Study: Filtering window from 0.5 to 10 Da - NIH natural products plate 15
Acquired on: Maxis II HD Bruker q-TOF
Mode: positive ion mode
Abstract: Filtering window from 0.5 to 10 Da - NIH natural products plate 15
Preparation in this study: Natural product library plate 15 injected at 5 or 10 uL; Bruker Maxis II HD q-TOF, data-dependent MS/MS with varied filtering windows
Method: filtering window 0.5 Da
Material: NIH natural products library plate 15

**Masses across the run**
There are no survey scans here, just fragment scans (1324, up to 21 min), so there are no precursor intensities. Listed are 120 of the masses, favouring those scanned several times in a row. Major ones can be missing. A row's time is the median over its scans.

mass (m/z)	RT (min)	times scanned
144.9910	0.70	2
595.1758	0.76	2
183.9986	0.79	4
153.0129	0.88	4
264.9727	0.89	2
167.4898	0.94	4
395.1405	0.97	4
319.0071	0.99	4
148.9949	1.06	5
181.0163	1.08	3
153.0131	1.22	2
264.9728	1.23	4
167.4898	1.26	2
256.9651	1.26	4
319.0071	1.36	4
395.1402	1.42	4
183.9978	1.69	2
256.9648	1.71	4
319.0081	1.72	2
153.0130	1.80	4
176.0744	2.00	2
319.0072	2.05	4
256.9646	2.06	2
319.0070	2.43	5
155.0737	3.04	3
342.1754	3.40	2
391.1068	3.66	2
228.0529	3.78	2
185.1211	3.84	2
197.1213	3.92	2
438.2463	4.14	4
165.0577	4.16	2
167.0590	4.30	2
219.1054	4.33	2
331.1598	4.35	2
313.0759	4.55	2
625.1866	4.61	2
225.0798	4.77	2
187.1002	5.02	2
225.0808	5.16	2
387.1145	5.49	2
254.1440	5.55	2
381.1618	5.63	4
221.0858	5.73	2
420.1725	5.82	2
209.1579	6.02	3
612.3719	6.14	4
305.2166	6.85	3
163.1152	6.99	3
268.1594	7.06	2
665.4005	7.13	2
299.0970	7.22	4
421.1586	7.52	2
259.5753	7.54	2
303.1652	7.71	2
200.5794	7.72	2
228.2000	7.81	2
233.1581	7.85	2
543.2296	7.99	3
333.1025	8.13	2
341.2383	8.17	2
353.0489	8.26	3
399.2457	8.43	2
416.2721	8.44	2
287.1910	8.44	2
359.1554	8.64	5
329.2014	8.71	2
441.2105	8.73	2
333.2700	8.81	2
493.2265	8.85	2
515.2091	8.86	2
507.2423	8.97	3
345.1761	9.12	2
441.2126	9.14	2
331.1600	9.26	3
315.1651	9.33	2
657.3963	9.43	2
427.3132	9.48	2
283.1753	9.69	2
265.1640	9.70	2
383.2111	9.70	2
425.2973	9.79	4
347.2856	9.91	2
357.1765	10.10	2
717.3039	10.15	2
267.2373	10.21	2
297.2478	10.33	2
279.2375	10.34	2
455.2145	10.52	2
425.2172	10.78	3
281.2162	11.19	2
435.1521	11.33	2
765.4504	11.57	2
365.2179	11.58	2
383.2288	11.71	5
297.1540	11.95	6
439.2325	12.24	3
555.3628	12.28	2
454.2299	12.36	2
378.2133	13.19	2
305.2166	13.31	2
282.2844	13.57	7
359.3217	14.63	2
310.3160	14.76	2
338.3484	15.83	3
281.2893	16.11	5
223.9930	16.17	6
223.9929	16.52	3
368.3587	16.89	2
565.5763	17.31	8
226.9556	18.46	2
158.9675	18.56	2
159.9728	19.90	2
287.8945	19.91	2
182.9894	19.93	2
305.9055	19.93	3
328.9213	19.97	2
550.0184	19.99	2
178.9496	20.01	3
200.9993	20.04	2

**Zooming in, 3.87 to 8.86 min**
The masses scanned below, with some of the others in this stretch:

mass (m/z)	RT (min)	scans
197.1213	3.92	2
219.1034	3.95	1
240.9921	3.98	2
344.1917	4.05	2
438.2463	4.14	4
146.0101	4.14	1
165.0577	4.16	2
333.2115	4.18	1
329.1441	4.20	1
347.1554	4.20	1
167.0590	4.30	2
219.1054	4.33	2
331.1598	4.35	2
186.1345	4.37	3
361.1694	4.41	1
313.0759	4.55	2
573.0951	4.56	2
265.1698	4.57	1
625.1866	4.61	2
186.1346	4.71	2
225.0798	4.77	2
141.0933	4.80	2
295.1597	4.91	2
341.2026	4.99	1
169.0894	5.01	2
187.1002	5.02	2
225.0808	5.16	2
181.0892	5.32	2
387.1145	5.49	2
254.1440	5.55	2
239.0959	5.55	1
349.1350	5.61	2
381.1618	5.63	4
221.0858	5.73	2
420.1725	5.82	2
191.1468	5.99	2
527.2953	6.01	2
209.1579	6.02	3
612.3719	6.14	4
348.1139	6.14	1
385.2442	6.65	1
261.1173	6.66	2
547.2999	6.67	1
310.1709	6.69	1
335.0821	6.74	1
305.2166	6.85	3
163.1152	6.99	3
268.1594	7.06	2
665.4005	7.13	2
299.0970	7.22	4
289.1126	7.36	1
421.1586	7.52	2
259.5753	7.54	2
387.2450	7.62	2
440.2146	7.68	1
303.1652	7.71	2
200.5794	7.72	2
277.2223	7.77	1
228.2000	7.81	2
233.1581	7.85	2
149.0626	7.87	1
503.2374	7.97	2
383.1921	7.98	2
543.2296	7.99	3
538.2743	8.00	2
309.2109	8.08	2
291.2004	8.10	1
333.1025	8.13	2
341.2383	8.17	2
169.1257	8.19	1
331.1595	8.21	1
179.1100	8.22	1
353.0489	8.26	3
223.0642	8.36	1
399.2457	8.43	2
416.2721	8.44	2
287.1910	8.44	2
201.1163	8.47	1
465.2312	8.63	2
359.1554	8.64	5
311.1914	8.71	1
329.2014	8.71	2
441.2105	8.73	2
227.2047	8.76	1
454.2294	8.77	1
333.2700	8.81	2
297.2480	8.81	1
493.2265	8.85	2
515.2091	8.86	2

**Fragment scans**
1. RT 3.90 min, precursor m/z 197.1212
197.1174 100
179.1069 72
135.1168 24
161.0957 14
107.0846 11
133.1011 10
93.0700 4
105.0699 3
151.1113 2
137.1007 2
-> C11H17O3+; most likely C11H16O3 as [M+H]+. No structure assigned. Estimated probability 0.85.
Candidates for C11H16O3 [M+H]+, with the chance of each:
  0.29 Loliolide, CC1(C)CC(O)CC2(C)OC(=O)C=C12
  0.71 not listed
Annotated peaks:
  m/z 93.0700 C7H9+ (loss of C4H8O3)
  m/z 105.0699 C8H9+ (loss of C3H8O3)
  m/z 107.0846 C8H11+ (loss of C3H6O3)
  m/z 133.1011 C10H13+ (loss of CH2O2 + H2O)
  m/z 135.1168 C10H15+ (loss of CH2O3)
  m/z 161.0957 C11H13O+ (loss of 2 H2O)
  m/z 179.1069 C11H15O2+ (loss of H2O)
  m/z 197.1174 C11H17O3+ (precursor)

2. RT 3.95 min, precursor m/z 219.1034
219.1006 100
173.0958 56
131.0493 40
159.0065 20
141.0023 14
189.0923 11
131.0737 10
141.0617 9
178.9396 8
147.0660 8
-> Elutes with scan 1, and together they fit one molecule, C11H16O3, as [M+H]+ there and [M+Na]+ here. Without that clue: C13H15O3+; most likely C13H14O3 as [M+H]+. No structure assigned. Estimated probability 0.80.
Candidates for C13H14O3 [M+H]+, with the chance of each:
  0.29 2-oxo-4-(4-propan-2-ylphenyl)but-3-enoic acid, CC(C)c1ccc(C=CC(=O)C(=O)O)cc1
  0.71 not listed
Annotated peaks:
  m/z 131.0493 C9H7O+ (loss of C4H8O2)
  m/z 173.0958 C12H13O+ (loss of CH2O2)
  m/z 189.0923 C12H13O2+ (loss of CH2O)
  m/z 219.1006 C13H15O3+ (precursor)

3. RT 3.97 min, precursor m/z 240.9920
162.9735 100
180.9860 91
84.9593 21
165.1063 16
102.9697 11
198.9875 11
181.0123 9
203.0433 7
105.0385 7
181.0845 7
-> Reads as inorganic or metal-containing ion. Estimated probability 0.80.

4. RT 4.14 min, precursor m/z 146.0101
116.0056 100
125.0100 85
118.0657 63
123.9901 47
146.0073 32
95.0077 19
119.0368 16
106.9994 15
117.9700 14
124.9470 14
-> No formula scored well. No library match.

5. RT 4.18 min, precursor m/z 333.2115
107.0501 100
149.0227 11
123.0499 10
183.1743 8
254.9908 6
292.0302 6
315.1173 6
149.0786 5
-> By mass alone: 107.0501 C7H7O+. Tentative formulas, best first: C17H33O4S+, score 0.17. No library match.

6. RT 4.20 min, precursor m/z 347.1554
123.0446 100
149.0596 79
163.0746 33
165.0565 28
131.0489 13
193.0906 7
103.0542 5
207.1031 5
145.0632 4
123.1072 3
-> By mass alone: 103.0542 C8H7+. Tentative formulas, best first: C17H23N4O2S+, score 0.29. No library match.

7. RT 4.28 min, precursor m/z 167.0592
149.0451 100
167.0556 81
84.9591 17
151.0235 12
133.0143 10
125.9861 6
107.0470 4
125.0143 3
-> Reads as siloxane background ion. Estimated probability 0.95.

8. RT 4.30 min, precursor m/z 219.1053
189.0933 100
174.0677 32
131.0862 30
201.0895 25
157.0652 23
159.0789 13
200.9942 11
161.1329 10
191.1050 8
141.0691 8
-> Losses from the precursor: CH2O to 189.0933. No formula scored well. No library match.

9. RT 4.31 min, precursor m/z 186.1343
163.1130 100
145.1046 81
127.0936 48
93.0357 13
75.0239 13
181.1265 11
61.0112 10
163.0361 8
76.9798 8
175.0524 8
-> No formula scored well. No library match.

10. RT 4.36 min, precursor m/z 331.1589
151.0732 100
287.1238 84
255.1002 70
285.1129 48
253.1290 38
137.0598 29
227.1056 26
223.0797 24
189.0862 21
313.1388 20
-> Tentative composition C19H23O5+. A better scan would help confirm this. Some main peaks are unassigned, so the spectrum may be mixed.

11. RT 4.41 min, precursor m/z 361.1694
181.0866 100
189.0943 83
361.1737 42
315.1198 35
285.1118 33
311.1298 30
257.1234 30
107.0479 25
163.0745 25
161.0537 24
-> Tentative composition C20H25O6+. A better scan would help confirm this.

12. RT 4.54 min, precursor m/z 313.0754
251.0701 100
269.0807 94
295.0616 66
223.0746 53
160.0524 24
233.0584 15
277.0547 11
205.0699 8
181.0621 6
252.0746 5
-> Tentatively O=C(O)c1cc(-c2ccc(O)c(O)c2)c2cc(O)c(O)cc2c1 or a related isomer (C17H12O6, [M+H]+). Estimated probability 0.52. Likely class: Naphthalenes.
Candidates for C17H12O6 [M+H]+, with the chance of each:
  0.38 O=C(O)c1cc(-c2ccc(O)c(O)c2)c2cc(O)c(O)cc2c1
  0.04 O=C(O)c1ccc2c(-c3ccc(O)c(O)c3)cc(O)c(O)c2c1
  0.58 not listed
Annotated peaks:
  m/z 223.0746 C15H11O2+ (loss of C2H2O4)
  m/z 233.0584 C16H9O2+ (loss of CH4O4)
  m/z 251.0701 C16H11O3+ (loss of CH2O3)
  m/z 269.0807 C16H13O4+ (loss of CO2)
  m/z 295.0616 C17H11O5+ (loss of H2O)

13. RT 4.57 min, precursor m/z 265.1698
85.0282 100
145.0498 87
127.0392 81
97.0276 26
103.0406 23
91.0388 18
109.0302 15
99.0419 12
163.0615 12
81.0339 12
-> No formula scored well. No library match.

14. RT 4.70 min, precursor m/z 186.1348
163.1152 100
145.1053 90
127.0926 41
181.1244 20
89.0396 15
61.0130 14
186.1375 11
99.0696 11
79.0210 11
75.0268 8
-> No formula scored well. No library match.

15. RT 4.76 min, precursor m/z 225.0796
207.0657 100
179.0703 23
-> Tentative formulas, best first: C12H9N4O+, score 0.39. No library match.

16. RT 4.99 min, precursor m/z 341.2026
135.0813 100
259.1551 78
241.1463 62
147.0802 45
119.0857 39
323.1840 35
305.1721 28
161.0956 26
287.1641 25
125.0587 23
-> By mass alone: 119.0857 C9H11+. No formula scored well. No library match.

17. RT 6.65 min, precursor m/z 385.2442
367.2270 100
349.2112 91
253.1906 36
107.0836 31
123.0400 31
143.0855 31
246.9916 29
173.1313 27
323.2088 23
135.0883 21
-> By mass alone: 143.0855 C11H11+. No formula scored well. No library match.

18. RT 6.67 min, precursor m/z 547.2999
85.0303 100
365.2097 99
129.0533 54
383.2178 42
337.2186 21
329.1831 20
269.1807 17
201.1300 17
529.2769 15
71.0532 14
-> No formula scored well. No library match.

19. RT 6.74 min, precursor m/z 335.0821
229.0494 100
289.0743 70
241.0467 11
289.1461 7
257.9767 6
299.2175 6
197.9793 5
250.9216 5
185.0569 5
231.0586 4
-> C16H16ClN2O4+; most likely C16H15ClN2O4 as [M+H]+. No structure assigned. A better scan would help confirm this. Estimated probability 0.74.
Annotated peaks:
  m/z 229.0494 C13H9O4+ (loss of C3H7ClN2)
  m/z 231.0586 C14H12ClO+ (loss of C2H4N2O3)
  m/z 289.0743 C15H14ClN2O2+ (loss of CH2O2)

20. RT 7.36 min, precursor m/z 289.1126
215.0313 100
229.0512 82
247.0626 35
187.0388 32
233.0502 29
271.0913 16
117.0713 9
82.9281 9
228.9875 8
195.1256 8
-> Losses from the precursor: C4H8 to 233.0502. By mass alone: 117.0713 C9H9+. No formula scored well. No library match.

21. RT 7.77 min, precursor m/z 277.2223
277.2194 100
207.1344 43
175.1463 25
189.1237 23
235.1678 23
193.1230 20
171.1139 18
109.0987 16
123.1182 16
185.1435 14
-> No formula scored well. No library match.

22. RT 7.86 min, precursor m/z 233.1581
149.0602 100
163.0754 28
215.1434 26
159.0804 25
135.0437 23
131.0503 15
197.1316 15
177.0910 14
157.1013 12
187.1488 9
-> No formula scored well. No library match.

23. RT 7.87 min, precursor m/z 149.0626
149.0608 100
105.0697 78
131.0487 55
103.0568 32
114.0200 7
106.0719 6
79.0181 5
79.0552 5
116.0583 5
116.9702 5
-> C9H9O2+; most likely C9H8O2 as [M+H]+. No structure assigned. Estimated probability 0.80.
Annotated peaks:
  m/z 79.0181 C5H3O+ (loss of C4H6O)
  m/z 79.0552 C6H7+ (loss of C3H2O2)
  m/z 105.0697 C8H9+ (loss of CO2)
  m/z 131.0487 C9H7O+ (loss of H2O)
  m/z 149.0608 C9H9O2+ (precursor)

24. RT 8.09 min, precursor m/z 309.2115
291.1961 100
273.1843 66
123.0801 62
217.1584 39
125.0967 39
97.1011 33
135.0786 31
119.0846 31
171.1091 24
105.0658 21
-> By mass alone: 97.1011 C7H13+. No formula scored well. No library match.

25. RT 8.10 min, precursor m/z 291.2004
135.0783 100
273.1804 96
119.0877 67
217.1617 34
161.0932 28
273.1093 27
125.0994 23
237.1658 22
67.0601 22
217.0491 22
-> No formula scored well. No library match.

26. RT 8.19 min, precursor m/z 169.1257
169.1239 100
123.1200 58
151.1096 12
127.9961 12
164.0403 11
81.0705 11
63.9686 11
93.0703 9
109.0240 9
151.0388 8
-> Losses from the precursor: CH2O2 to 123.1200. No formula scored well. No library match.

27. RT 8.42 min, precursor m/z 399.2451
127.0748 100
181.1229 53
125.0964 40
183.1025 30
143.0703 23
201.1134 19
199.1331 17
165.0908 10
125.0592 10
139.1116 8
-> No formula scored well. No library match.

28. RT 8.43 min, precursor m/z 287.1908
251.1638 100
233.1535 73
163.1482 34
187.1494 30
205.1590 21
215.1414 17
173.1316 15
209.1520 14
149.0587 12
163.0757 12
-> By mass alone: 163.1482 C12H19+. No formula scored well. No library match.

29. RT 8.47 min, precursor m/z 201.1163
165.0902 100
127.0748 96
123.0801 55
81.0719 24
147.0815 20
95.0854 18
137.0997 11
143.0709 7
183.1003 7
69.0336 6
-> Losses from the precursor: CH2O2 + H2O to 137.0997. By mass alone: 95.0854 C7H11+. No formula scored well. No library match.

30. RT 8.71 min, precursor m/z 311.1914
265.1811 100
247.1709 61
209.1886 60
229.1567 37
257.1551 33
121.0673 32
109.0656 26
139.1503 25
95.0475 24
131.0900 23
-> No formula scored well. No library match.

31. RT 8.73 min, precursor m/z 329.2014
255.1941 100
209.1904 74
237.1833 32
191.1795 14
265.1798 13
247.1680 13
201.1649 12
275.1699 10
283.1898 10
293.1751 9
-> Losses from the precursor: 3 H2O to 275.1699. No formula scored well. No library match.

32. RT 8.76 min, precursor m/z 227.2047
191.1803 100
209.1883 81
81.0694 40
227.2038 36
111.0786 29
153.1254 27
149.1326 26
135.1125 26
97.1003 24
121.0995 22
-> No formula scored well. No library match.

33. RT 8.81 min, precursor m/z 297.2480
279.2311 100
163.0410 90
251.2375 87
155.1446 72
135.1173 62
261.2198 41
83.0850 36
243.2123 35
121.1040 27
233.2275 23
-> By mass alone: 83.0850 C6H11+. No formula scored well. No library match.

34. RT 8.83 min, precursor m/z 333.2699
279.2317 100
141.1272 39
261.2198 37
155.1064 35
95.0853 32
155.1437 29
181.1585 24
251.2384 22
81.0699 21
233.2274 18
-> By mass alone: 81.0699 C6H9+. No formula scored well. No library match.

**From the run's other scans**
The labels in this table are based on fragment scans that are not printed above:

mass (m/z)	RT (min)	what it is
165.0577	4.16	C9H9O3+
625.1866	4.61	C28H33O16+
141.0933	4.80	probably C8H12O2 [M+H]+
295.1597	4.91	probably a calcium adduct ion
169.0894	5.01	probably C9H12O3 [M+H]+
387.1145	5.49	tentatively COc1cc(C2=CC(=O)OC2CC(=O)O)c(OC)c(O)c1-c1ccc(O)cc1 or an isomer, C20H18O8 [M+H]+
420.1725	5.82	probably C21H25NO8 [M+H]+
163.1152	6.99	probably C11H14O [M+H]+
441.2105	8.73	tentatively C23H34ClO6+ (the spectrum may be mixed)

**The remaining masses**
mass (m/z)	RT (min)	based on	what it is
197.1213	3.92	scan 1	probably C11H16O3 [M+H]+
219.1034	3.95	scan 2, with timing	probably C13H14O3 [M+H]+, though it may just be [M+Na]+ of the molecule that gives 197.1213 (C11H16O3)
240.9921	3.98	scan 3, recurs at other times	probably an inorganic or metal-containing ion (perhaps background, or a peak's tail)
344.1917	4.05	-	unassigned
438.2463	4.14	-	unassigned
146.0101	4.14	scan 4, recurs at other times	unassigned (perhaps background, or a peak's tail)
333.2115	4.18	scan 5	unassigned
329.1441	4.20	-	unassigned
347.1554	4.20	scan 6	unassigned
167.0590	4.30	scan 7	probably a siloxane background ion
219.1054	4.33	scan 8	unassigned
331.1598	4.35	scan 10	tentatively C19H23O5+ (the spectrum may be mixed)
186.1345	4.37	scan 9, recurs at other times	unassigned (perhaps background, or a peak's tail)
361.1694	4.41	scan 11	tentatively C20H25O6+
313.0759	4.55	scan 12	tentatively O=C(O)c1cc(-c2ccc(O)c(O)c2)c2cc(O)c(O)cc2c1 or an isomer, C17H12O6 [M+H]+
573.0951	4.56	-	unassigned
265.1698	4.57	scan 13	unassigned
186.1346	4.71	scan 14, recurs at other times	unassigned (perhaps background, or a peak's tail)
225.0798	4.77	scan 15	unassigned
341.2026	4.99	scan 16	unassigned
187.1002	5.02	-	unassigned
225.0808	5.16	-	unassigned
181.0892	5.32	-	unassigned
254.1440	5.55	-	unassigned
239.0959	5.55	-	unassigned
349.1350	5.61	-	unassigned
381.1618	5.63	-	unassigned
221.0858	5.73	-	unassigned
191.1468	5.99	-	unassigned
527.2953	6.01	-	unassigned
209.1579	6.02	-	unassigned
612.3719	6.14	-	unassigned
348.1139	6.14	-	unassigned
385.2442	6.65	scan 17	unassigned
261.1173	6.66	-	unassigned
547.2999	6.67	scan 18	unassigned
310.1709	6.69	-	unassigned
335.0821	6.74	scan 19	probably C16H15ClN2O4 [M+H]+
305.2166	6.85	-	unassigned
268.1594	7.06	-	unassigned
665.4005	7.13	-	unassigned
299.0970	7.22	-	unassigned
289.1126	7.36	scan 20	unassigned
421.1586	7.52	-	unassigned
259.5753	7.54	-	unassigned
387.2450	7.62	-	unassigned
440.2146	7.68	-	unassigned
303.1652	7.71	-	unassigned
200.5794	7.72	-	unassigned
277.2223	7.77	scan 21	unassigned
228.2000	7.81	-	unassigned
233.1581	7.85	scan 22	unassigned
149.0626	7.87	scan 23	probably C9H8O2 [M+H]+
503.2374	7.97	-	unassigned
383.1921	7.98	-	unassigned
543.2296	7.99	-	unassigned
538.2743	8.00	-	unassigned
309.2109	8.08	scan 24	unassigned
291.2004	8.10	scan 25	unassigned
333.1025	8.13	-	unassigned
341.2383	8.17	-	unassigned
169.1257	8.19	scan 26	unassigned
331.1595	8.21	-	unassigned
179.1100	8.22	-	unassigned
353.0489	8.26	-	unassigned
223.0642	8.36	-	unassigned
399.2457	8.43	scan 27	unassigned
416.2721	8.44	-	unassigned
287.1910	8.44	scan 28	unassigned
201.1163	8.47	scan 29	unassigned
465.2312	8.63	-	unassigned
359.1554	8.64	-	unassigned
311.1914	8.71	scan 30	unassigned
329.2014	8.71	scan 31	unassigned
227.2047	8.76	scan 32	unassigned
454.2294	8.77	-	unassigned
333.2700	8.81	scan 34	unassigned
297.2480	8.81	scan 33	unassigned
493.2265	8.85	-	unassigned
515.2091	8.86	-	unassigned